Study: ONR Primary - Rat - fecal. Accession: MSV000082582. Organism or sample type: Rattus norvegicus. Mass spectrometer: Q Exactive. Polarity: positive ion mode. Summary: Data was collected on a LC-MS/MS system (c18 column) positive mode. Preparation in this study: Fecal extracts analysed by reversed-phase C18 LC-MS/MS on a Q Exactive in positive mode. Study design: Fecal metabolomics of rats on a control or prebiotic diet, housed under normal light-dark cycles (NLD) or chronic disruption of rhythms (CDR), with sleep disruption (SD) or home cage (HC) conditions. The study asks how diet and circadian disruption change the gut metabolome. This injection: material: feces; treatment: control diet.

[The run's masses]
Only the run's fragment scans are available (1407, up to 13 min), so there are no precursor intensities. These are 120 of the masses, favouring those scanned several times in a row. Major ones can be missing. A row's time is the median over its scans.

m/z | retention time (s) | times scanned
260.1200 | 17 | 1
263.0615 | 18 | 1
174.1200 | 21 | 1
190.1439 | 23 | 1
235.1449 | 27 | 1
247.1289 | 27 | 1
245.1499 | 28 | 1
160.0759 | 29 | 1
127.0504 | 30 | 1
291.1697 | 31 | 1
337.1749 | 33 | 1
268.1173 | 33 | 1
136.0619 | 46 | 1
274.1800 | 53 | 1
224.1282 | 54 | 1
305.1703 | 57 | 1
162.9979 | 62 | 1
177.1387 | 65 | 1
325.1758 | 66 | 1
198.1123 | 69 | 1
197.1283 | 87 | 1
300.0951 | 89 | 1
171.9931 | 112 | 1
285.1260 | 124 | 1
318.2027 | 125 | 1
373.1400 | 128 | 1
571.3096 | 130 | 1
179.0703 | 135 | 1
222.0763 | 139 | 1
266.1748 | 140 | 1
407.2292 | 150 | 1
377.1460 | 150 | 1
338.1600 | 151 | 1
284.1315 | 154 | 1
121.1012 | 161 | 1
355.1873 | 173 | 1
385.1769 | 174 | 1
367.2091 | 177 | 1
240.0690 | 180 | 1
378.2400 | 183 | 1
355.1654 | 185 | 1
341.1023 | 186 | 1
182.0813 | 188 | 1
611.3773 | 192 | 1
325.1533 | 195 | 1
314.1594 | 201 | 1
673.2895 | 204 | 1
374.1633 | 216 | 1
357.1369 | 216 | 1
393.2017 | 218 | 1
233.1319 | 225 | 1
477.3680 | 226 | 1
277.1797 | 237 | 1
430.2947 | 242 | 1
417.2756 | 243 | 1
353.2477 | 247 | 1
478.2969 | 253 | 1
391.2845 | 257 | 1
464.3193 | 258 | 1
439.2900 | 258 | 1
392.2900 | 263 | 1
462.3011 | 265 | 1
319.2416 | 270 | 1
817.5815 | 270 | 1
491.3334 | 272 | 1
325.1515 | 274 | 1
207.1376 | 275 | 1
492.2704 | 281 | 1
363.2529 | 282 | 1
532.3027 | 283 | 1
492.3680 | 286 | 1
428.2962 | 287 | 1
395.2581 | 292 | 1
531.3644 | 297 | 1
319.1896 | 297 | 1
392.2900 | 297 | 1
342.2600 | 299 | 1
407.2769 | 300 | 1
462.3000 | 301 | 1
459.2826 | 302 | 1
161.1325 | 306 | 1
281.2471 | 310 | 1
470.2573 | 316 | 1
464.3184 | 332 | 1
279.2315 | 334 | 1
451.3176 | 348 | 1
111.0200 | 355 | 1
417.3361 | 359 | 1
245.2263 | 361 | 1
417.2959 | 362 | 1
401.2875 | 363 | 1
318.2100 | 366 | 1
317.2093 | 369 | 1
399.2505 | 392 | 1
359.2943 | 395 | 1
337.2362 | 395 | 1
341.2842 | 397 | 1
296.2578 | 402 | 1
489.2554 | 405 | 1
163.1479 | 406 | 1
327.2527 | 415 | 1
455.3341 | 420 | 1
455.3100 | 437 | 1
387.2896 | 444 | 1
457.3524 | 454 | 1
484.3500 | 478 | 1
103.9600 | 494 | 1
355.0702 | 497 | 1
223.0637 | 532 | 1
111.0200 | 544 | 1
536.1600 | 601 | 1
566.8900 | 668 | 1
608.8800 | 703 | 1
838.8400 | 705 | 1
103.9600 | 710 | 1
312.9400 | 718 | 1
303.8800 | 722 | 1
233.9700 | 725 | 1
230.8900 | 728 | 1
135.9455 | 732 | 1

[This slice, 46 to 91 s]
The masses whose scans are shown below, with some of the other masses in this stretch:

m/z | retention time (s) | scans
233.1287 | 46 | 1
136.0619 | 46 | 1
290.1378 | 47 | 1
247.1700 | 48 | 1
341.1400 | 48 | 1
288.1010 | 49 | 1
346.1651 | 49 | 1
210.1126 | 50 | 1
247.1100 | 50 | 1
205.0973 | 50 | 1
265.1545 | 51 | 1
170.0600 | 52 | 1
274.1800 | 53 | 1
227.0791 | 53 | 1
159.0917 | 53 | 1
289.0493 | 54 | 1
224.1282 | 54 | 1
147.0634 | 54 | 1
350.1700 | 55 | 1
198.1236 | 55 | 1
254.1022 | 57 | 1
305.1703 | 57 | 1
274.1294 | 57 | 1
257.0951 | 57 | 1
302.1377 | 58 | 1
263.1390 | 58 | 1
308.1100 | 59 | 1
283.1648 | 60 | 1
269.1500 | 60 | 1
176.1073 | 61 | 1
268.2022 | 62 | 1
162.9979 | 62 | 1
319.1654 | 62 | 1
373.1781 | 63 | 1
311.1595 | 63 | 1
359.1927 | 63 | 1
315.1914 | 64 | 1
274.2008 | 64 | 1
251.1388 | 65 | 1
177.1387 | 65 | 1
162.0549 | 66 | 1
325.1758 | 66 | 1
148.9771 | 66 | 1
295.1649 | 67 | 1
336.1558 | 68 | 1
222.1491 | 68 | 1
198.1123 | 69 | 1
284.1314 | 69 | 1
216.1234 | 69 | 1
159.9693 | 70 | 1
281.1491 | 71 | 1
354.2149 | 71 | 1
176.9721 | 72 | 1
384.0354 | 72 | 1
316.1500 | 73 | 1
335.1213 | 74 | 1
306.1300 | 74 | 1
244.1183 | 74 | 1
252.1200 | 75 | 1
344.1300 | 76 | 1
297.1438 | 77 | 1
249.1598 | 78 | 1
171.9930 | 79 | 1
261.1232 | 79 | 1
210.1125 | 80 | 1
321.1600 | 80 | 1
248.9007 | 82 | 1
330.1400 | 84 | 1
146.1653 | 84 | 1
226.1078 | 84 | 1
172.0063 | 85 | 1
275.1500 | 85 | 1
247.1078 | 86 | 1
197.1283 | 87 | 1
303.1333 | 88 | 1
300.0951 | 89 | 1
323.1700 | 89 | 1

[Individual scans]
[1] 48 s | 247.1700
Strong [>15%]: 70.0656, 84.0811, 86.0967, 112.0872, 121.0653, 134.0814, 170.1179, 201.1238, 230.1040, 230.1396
Fragments with one fitting formula: 121.0653 C8H9O+, 86.0967 C5H12N+, 84.0811 C5H10N+, 70.0656 C4H8N+. Often a marker: 86.0967 (leucine or isoleucine immonium), 84.0811 (lysine or pipecolate immonium), 70.0656 (proline immonium); isomers are possible.

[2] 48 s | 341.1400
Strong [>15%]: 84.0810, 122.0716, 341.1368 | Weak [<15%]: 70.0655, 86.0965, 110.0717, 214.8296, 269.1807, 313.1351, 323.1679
Ranked ion formulas (unconfirmed): C21H17N4O+, score 0.23. Fragments with one fitting formula: 86.0965 C5H12N+, 84.0810 C5H10N+, 70.0655 C4H8N+. Often a marker: 86.0965 (leucine or isoleucine immonium), 84.0810 (lysine or pipecolate immonium), 70.0655 (proline immonium); isomers are possible.

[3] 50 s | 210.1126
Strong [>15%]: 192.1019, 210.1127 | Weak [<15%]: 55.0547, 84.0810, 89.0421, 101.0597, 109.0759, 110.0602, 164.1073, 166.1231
C11H16NO3+; most likely C11H15NO3 as [M+H]+. No structure assigned.
Assigned peaks:
- m/z 210.1127 precursor
- m/z 192.1019 C11H14NO2+ (loss of H2O)
- m/z 166.1231 C10H16NO+ (loss of CO2)
- m/z 164.1073 C10H14NO+ (loss of CH2O2)
- m/z 110.0602 C6H8NO+
- m/z 101.0597 C5H9O2+
- m/z 84.0810 C5H10N+
- m/z 55.0547 C4H7+

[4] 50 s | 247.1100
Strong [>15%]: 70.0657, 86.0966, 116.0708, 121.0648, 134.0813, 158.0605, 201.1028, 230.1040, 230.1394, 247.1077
Fragments with one fitting formula: 134.0813 C5H12NO3+, 116.0708 C5H10NO2+, 86.0966 C5H12N+, 70.0657 C4H8N+. Often a marker: 86.0966 (leucine or isoleucine immonium), 70.0657 (proline immonium); isomers are possible.

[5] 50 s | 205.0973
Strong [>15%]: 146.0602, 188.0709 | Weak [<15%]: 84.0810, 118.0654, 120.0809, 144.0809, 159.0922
[M+H]+ of Tryptophan (C11H12N2O2); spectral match. NC(Cc1c[nH]c2ccccc12)C(=O)O The spectrum does not separate it from O=C(O)CNCc1c[nH]c2ccccc12. Class: Organoheterocyclic compounds > Indoles and derivatives.
Assigned peaks:
- m/z 188.0709 C11H10NO2+ (loss of NH3)
- m/z 159.0922 C10H11N2+ (loss of CH2O2)
- m/z 146.0602 C9H8NO+ (loss of C2H5NO)
- m/z 144.0809 C10H10N+ (loss of CH3NO2)
- m/z 118.0654 C8H8N+ (loss of C3H5NO2)

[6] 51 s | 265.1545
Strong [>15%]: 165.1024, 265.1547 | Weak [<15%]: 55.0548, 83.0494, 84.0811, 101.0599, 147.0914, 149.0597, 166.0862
Composition C14H21N2O3+; not identified further.
Assigned peaks:
- m/z 265.1547 precursor
- m/z 166.0862 C9H12NO2+ (loss of C5H9NO)
- m/z 165.1024 C9H13N2O+
- m/z 149.0597 C9H9O2+
- m/z 147.0914 C9H11N2+
- m/z 101.0599 C5H9O2+
- m/z 84.0811 C5H10N+
- m/z 83.0494 C5H7O+
- m/z 55.0548 C4H7+

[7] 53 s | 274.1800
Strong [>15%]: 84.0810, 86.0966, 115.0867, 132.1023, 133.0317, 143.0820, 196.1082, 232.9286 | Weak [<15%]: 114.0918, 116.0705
Fragments with one fitting formula: 132.1023 C6H14NO2+, 116.0705 C5H10NO2+, 114.0918 C6H12NO+, 86.0966 C5H12N+, 84.0810 C5H10N+. Often a marker: 86.0966 (leucine or isoleucine immonium), 84.0810 (lysine or pipecolate immonium); isomers are possible.

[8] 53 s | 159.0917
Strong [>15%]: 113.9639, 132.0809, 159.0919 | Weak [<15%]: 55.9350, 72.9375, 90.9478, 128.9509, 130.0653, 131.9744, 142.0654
Composition C10H11N2+; not identified further.
Assigned peaks:
- m/z 159.0919 precursor
- m/z 142.0654 C10H8N+ (loss of NH3)
- m/z 132.0809 C9H10N+ (loss of HCN)
- m/z 130.0653 C9H8N+ (loss of CH3N)

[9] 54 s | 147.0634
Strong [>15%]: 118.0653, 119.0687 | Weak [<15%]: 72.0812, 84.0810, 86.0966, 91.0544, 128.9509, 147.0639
Composition C9H8NO+; not identified further. Likely class: Indoles and derivatives. The selected precursor is its M+1 isotope peak.

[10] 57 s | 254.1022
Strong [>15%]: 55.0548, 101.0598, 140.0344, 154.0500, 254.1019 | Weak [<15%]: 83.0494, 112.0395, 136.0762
Composition C12H16NO5+; not identified further. Likely class: Pyridines and derivatives.
Assigned peaks:
- m/z 254.1019 precursor
- m/z 154.0500 C7H8NO3+
- m/z 140.0344 C6H6NO3+
- m/z 136.0762 C8H10NO+
- m/z 112.0395 C5H6NO2+
- m/z 101.0598 C5H9O2+
- m/z 83.0494 C5H7O+
- m/z 55.0548 C4H7+

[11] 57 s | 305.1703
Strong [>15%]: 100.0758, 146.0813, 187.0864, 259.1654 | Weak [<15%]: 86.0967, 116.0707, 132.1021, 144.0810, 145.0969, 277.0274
C13H25N2O6+; most likely C13H24N2O6 as [M+H]+. No structure assigned. Likely class: Carboxylic acids and derivatives.
Candidates for C13H24N2O6 [M+H]+, with the chance of each:
- CCC(C)C(NC(=O)C(NC(C)C(=O)O)C(C)O)C(=O)O (in silico) 5%
- CCC(C)C(NC(=O)C(C)NC(C(=O)O)C(C)O)C(=O)O (in silico) 5%
- other 90%
Assigned peaks:
- m/z 259.1654 C12H23N2O4+ (loss of CH2O2)
- m/z 187.0864 C11H11N2O+
- m/z 146.0813 C6H12NO3+
- m/z 145.0969 C6H13N2O2+
- m/z 144.0810 C10H10N+
- m/z 132.1021 C6H14NO2+
- m/z 116.0707 C5H10NO2+
- m/z 100.0758 C5H10NO+
- m/z 86.0967 C5H12N+

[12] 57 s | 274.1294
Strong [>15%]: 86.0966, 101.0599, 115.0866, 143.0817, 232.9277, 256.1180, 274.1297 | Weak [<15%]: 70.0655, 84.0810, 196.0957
Best ion formula, uncertain: C12H20NO6+.
Assigned peaks:
- m/z 274.1297 precursor
- m/z 256.1180 C12H18NO5+ (loss of H2O)
- m/z 101.0599 C5H9O2+
- m/z 86.0966 C5H12N+
- m/z 84.0810 C5H10N+
- m/z 70.0655 C4H8N+

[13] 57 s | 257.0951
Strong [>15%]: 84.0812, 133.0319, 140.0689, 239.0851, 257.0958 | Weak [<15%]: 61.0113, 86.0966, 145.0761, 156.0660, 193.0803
Ion C11H17N2O3S+; neutral C11H16N2O3S, RDBE 5; structure open.
Assigned peaks:
- m/z 257.0958 precursor
- m/z 239.0851 C11H15N2O2S+ (loss of H2O)
- m/z 193.0803 C10H13N2S+ (loss of CH2O2 + H2O)
- m/z 156.0660 C7H10NO3+
- m/z 145.0761 C9H9N2+
- m/z 133.0319 C5H9O2S+
- m/z 86.0966 C5H12N+
- m/z 84.0812 C5H10N+
- m/z 61.0113 C2H5S+

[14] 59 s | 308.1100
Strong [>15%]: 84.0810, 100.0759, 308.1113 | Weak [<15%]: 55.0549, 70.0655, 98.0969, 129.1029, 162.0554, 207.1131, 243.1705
Best ion formula, uncertain: C13H19NNaO6+. Another ion of the same compound would help confirm this.
Assigned peaks:
- m/z 308.1113 precursor
- m/z 162.0554 C9H8NO2+
- m/z 100.0759 C5H10NO+
- m/z 98.0969 C6H12N+
- m/z 84.0810 C5H10N+
- m/z 70.0655 C4H8N+
- m/z 55.0549 C4H7+

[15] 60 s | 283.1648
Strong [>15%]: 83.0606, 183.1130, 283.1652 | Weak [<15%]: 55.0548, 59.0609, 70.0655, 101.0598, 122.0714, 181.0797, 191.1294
Composition C14H23N2O4+; not identified further. Another ion of the same compound would help confirm this.
Assigned peaks:
- m/z 283.1652 precursor
- m/z 183.1130 C9H15N2O2+
- m/z 101.0598 C5H9O2+
- m/z 83.0606 C4H7N2+
- m/z 70.0655 C4H8N+
- m/z 59.0609 C2H7N2+
- m/z 55.0548 C4H7+

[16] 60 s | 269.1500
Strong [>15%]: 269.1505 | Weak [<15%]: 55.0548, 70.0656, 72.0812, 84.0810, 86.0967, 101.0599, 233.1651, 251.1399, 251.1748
Best ion formula, uncertain: C13H21N2O4+.
Assigned peaks:
- m/z 269.1505 precursor
- m/z 251.1399 C13H19N2O3+ (loss of H2O)
- m/z 101.0599 C5H9O2+
- m/z 86.0967 C5H12N+
- m/z 84.0810 C5H10N+
- m/z 72.0812 C4H10N+
- m/z 70.0656 C4H8N+
- m/z 55.0548 C4H7+

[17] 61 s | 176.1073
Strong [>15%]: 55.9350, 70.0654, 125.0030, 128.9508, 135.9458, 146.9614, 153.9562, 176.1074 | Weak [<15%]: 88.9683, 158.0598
Fragments with one fitting formula: 70.0654 C4H8N+. Often a marker: 70.0654 (proline immonium); isomers are possible.

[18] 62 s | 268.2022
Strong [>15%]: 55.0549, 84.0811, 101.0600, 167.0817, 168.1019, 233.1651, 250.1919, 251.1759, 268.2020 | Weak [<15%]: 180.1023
Composition C14H26N3O2+; not identified further.
Assigned peaks:
- m/z 268.2020 precursor
- m/z 251.1759 C14H23N2O2+ (loss of NH3)
- m/z 250.1919 C14H24N3O+ (loss of H2O)
- m/z 233.1651 C14H21N2O+ (loss of H2O + NH3)
- m/z 180.1023 C10H14NO2+ (loss of C4H12N2)
- m/z 168.1019 C9H14NO2+
- m/z 167.0817 C8H11N2O2+
- m/z 101.0600 C5H9O2+
- m/z 84.0811 C5H10N+
- m/z 55.0549 C4H7+

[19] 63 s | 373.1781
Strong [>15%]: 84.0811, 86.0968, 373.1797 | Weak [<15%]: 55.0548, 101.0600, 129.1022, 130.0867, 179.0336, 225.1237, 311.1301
Ranked ion formulas (unconfirmed): C17H29N2O5S+, score 0.15. Fragments with one fitting formula: 130.0867 C6H12NO2+, 101.0600 C5H9O2+, 86.0968 C5H12N+, 84.0811 C5H10N+, 55.0548 C4H7+. Often a marker: 86.0968 (leucine or isoleucine immonium), 84.0811 (lysine or pipecolate immonium); isomers are possible.

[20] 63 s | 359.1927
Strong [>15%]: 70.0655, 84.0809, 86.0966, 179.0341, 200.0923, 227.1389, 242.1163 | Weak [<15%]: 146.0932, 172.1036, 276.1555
Fragments with one fitting formula: 86.0966 C5H12N+, 84.0809 C5H10N+, 70.0655 C4H8N+. Often a marker: 86.0966 (leucine or isoleucine immonium), 84.0809 (lysine or pipecolate immonium), 70.0655 (proline immonium); isomers are possible.

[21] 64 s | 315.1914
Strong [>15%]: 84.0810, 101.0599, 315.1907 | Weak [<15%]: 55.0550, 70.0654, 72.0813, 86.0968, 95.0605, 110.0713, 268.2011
Fragments with one fitting formula: 95.0605 C5H7N2+, 86.0968 C5H12N+, 84.0810 C5H10N+, 72.0813 C4H10N+, 70.0654 C4H8N+, 55.0550 C4H7+. Often a marker: 86.0968 (leucine or isoleucine immonium), 84.0810 (lysine or pipecolate immonium), 70.0654 (proline immonium); isomers are possible.

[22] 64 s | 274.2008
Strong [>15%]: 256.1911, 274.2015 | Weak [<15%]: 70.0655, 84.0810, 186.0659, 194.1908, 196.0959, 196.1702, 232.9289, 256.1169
Best ion formula, uncertain: C14H28NO4+.
Assigned peaks:
- m/z 274.2015 precursor
- m/z 256.1911 C14H26NO3+ (loss of H2O)
- m/z 196.1702 C12H22NO+ (loss of C2H6O3)
- m/z 194.1908 C13H24N+ (loss of CH4O4)
- m/z 84.0810 C5H10N+
- m/z 70.0655 C4H8N+

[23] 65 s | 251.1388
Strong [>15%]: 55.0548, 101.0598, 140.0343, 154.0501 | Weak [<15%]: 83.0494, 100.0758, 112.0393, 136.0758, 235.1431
Best ion formula, uncertain: C13H19N2O3+.
Assigned peaks:
- m/z 154.0501 C7H8NO3+ (loss of C6H11N)
- m/z 140.0343 C6H6NO3+
- m/z 136.0758 C8H10NO+
- m/z 112.0393 C5H6NO2+
- m/z 101.0598 C5H9O2+
- m/z 100.0758 C5H10NO+
- m/z 83.0494 C5H7O+
- m/z 55.0548 C4H7+

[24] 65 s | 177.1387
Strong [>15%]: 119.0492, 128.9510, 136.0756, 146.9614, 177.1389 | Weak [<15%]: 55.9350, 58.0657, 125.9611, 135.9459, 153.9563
Best ion formula, uncertain: C11H17N2+. Another ion of the same compound would help confirm this. Much of the strong signal is not assigned to this ion.

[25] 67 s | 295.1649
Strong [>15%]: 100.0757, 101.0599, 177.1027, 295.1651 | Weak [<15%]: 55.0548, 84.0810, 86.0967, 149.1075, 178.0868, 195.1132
Composition C15H23N2O4+; not identified further.
Assigned peaks:
- m/z 295.1651 precursor
- m/z 195.1132 C10H15N2O2+
- m/z 178.0868 C10H12NO2+
- m/z 177.1027 C10H13N2O+
- m/z 149.1075 C9H13N2+
- m/z 101.0599 C5H9O2+
- m/z 100.0757 C5H10NO+
- m/z 86.0967 C5H12N+
- m/z 84.0810 C5H10N+
- m/z 55.0548 C4H7+

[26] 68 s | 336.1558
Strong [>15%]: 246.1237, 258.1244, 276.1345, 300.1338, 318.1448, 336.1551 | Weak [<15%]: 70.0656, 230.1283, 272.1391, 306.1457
C16H22N3O5+; most likely C16H21N3O5 as [M+H]+. No structure assigned.
Assigned peaks:
- m/z 336.1551 precursor
- m/z 318.1448 C16H20N3O4+ (loss of H2O)
- m/z 306.1457 C15H20N3O4+ (loss of CH2O)
- m/z 300.1338 C16H18N3O3+ (loss of 2 H2O)
- m/z 276.1345 C14H18N3O3+ (loss of C2H4O2)
- m/z 272.1391 C15H18N3O2+ (loss of CH2O2 + H2O)
- m/z 258.1244 C14H16N3O2+ (loss of C2H6O3)
- m/z 246.1237 C13H16N3O2+ (loss of C3H6O3)
- m/z 230.1283 C13H16N3O+
- m/z 70.0656 C4H8N+

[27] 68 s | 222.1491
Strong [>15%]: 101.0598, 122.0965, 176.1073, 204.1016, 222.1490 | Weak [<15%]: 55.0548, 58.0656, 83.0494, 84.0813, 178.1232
Best ion formula, uncertain: C13H20NO2+.
Assigned peaks:
- m/z 222.1490 precursor
- m/z 178.1232 C11H16NO+ (loss of C2H4O)
- m/z 176.1073 C11H14NO+ (loss of C2H6O)
- m/z 122.0965 C8H12N+
- m/z 101.0598 C5H9O2+
- m/z 84.0813 C5H10N+
- m/z 83.0494 C5H7O+
- m/z 58.0656 C3H8N+
- m/z 55.0548 C4H7+

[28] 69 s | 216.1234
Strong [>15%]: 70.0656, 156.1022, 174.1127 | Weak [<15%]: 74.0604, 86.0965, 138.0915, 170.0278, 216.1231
C10H18NO4+; most likely C10H17NO4 as [M+H]+. No structure assigned.
Assigned peaks:
- m/z 216.1231 precursor
- m/z 174.1127 C8H16NO3+ (loss of C2H2O)
- m/z 156.1022 C8H14NO2+ (loss of C2H4O2)
- m/z 138.0915 C8H12NO+ (loss of C2H6O3)
- m/z 86.0965 C5H12N+
- m/z 74.0604 C3H8NO+
- m/z 70.0656 C4H8N+

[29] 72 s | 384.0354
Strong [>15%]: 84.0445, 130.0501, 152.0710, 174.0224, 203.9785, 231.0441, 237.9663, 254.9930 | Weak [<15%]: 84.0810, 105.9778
Best ion formula, uncertain: C11H18N3O6S3+.
Candidates for C11H19N3O7S3 [M+H-H2O]+, with the chance of each:
- NC(CCC(=O)NC(CSSSCC(N)C(=O)O)C(=O)O)C(=O)O (in silico) 9%
- NC(CSSSCC(N)C(=O)NC(CCC(=O)O)C(=O)O)C(=O)O (in silico) 8%
- other 83%
Assigned peaks:
- m/z 254.9930 C6H11N2O3S3+
- m/z 237.9663 C6H8NO3S3+
- m/z 231.0441 C8H11N2O4S+
- m/z 203.9785 C6H6NO3S2+
- m/z 174.0224 C6H8NO3S+
- m/z 152.0710 C8H10NO2+
- m/z 130.0501 C5H8NO3+
- m/z 84.0810 C5H10N+
- m/z 84.0445 C4H6NO+

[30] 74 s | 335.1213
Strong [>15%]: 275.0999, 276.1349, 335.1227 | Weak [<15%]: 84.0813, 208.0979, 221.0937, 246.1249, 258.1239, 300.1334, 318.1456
Mass differences fit C2H4O2 to 275.0999. Fragments with one fitting formula: 84.0813 C5H10N+. Often a marker: 84.0813 (lysine or pipecolate immonium); isomers are possible.

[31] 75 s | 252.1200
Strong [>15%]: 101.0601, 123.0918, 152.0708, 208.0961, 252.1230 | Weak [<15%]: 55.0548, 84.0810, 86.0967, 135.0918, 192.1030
Fragments with one fitting formula: 101.0601 C5H9O2+, 86.0967 C5H12N+, 84.0810 C5H10N+, 55.0548 C4H7+.

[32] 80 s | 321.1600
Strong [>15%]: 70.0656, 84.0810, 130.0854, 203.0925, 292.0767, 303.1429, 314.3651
Fragments with one fitting formula: 84.0810 C5H10N+, 70.0656 C4H8N+. Often a marker: 84.0810 (lysine or pipecolate immonium), 70.0656 (proline immonium); isomers are possible.

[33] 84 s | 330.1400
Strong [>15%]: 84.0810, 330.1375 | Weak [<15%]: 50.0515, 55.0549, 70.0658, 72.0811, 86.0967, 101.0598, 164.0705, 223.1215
Ranked ion formulas (unconfirmed): C11H24NO10+, score 0.45. Fragments with one fitting formula: 86.0967 C5H12N+, 84.0810 C5H10N+, 72.0811 C4H10N+, 70.0658 C4H8N+, 55.0549 C4H7+. Often a marker: 86.0967 (leucine or isoleucine immonium), 84.0810 (lysine or pipecolate immonium), 70.0658 (proline immonium); isomers are possible.

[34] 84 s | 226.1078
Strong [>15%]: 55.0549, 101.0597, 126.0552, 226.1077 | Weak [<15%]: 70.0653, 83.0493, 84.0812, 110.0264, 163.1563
C11H16NO4+; most likely C11H15NO4 as [M+H]+. No structure assigned.
Candidates for C11H15NO4 [M+H]+, with the chance of each:
- 5-(3-hydroxy-2-methyl-4-oxo-1-pyridinyl)pentanoic acid, Cc1c(O)c(=O)ccn1CCCCC(=O)O 12%
- Cc1cc(O)cc(=O)n1CCCCC(=O)O (in silico) 6%
- other 82%
Assigned peaks:
- m/z 226.1077 precursor
- m/z 126.0552 C6H8NO2+
- m/z 101.0597 C5H9O2+
- m/z 84.0812 C5H10N+
- m/z 83.0493 C5H7O+
- m/z 70.0653 C4H8N+
- m/z 55.0549 C4H7+

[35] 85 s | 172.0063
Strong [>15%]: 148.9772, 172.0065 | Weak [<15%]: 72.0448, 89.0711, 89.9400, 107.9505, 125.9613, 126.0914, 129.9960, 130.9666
Best ion formula, uncertain: C6H6NO3S+. The call may need more than this one scan.

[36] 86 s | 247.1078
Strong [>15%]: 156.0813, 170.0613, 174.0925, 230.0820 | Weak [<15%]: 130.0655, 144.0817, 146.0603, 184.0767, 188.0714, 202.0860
C13H15N2O3+; most likely C13H14N2O3 as [M+H]+. No structure assigned.
Candidates for C13H14N2O3 [M+H]+, with the chance of each:
- O=C(O)C1Cc2c([nH]c3ccccc23)C(CO)N1 43%
- 2-amino-5-(1H-indol-3-yl)-4-oxopentanoic acid, NC(CC(=O)Cc1c[nH]c2ccccc12)C(=O)O 4%
- other 53%
Assigned peaks:
- m/z 230.0820 C13H12NO3+ (loss of NH3)
- m/z 202.0860 C12H12NO2+ (loss of CH3NO)
- m/z 188.0714 C11H10NO2+ (loss of C2H5NO)
- m/z 184.0767 C12H10NO+ (loss of CH5NO2)
- m/z 174.0925 C11H12NO+ (loss of C2H3NO2)
- m/z 170.0613 C11H8NO+ (loss of C2H7NO2)
- m/z 156.0813 C11H10N+ (loss of C2H5NO3)
- m/z 146.0603 C9H8NO+
- m/z 144.0817 C10H10N+
- m/z 130.0655 C9H8N+

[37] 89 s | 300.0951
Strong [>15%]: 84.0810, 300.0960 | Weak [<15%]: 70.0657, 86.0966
C13H15N3NaO4+; most likely C13H15N3O4 as [M+Na]+. No structure assigned. Another ion of the same compound would help confirm this.
Assigned peaks:
- m/z 300.0960 precursor
- m/z 86.0966 C5H12N+
- m/z 84.0810 C5H10N+
- m/z 70.0657 C4H8N+

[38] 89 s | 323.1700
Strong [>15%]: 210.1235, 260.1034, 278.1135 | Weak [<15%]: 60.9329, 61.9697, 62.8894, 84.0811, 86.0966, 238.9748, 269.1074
Mass differences fit C2H7N to 278.1135. Fragments with one fitting formula: 86.0966 C5H12N+, 84.0811 C5H10N+.

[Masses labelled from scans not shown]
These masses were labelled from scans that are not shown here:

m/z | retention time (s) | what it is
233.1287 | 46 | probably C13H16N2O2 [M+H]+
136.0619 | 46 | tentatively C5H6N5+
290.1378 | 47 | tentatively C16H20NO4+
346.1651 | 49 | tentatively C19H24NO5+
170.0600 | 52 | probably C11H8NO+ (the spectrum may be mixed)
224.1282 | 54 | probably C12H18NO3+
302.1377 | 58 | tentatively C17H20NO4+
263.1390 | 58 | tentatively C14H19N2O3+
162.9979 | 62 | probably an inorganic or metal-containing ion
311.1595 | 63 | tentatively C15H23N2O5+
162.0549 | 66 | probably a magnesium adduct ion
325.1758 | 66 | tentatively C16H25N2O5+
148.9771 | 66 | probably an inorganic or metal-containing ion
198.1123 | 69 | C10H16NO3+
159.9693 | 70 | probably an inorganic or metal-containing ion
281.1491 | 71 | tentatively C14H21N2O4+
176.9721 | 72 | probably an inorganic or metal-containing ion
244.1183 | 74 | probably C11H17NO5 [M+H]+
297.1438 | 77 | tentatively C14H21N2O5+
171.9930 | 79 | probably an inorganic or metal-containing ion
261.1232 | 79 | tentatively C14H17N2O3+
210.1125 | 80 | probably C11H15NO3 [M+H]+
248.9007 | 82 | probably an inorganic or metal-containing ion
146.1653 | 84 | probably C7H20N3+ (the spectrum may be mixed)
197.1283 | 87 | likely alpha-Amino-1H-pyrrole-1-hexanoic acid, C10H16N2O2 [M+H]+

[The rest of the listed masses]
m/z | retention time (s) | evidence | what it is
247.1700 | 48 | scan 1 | unlabelled
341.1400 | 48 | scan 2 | unlabelled
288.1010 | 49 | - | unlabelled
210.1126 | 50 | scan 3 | probably C11H15NO3 [M+H]+
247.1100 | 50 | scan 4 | unlabelled
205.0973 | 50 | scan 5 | putatively Tryptophan or an isomer, C11H12N2O2 [M+H]+
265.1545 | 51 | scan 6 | C14H21N2O3+
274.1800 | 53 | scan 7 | unlabelled
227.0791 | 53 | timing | probably [M+Na]+ of the molecule that gives 205.0973 (putatively Tryptophan or an isomer)
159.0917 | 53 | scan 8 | C10H11N2+
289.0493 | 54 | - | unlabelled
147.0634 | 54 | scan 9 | perhaps an isotope peak of C9H8NO+
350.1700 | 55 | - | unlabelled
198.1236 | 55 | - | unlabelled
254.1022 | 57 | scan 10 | C12H16NO5+
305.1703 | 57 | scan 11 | probably C13H24N2O6 [M+H]+
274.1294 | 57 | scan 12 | tentatively C12H20NO6+
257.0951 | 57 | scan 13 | C11H17N2O3S+
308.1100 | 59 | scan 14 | tentatively C13H19NNaO6+
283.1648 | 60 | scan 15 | probably C14H23N2O4+
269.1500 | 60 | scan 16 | tentatively C13H21N2O4+
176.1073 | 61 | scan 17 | unlabelled
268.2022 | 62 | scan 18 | C14H26N3O2+
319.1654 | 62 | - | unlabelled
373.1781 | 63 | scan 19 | unlabelled
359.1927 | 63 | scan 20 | unlabelled
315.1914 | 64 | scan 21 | unlabelled
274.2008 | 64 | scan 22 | tentatively C14H28NO4+
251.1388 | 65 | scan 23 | tentatively C13H19N2O3+
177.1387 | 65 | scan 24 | tentatively C11H17N2+ (the spectrum may be mixed)
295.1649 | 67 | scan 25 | C15H23N2O4+
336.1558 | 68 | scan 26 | probably C16H21N3O5 [M+H]+
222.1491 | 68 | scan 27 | tentatively C13H20NO2+
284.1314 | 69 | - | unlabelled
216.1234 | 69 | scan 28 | probably C10H17NO4 [M+H]+
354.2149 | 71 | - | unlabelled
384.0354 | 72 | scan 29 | tentatively C11H18N3O6S3+
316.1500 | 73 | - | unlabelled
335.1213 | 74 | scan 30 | unlabelled
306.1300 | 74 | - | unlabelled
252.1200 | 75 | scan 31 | unlabelled
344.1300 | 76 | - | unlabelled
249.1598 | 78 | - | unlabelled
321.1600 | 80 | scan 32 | unlabelled
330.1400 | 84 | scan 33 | unlabelled
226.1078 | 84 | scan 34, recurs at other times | probably C11H15NO4 [M+H]+ (perhaps background, or a peak's tail)
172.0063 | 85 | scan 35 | tentatively C6H6NO3S+
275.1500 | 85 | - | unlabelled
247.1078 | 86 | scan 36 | probably C13H14N2O3 [M+H]+
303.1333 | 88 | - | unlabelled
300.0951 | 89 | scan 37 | probably C13H15N3O4 [M+Na]+
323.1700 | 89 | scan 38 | unlabelled

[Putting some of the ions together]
- At 50 s, 2 masses probably come from one molecule, putatively Tryptophan or an isomer (C11H12N2O2): 205.0973 [M+H]+ and 227.0791 [M+Na]+.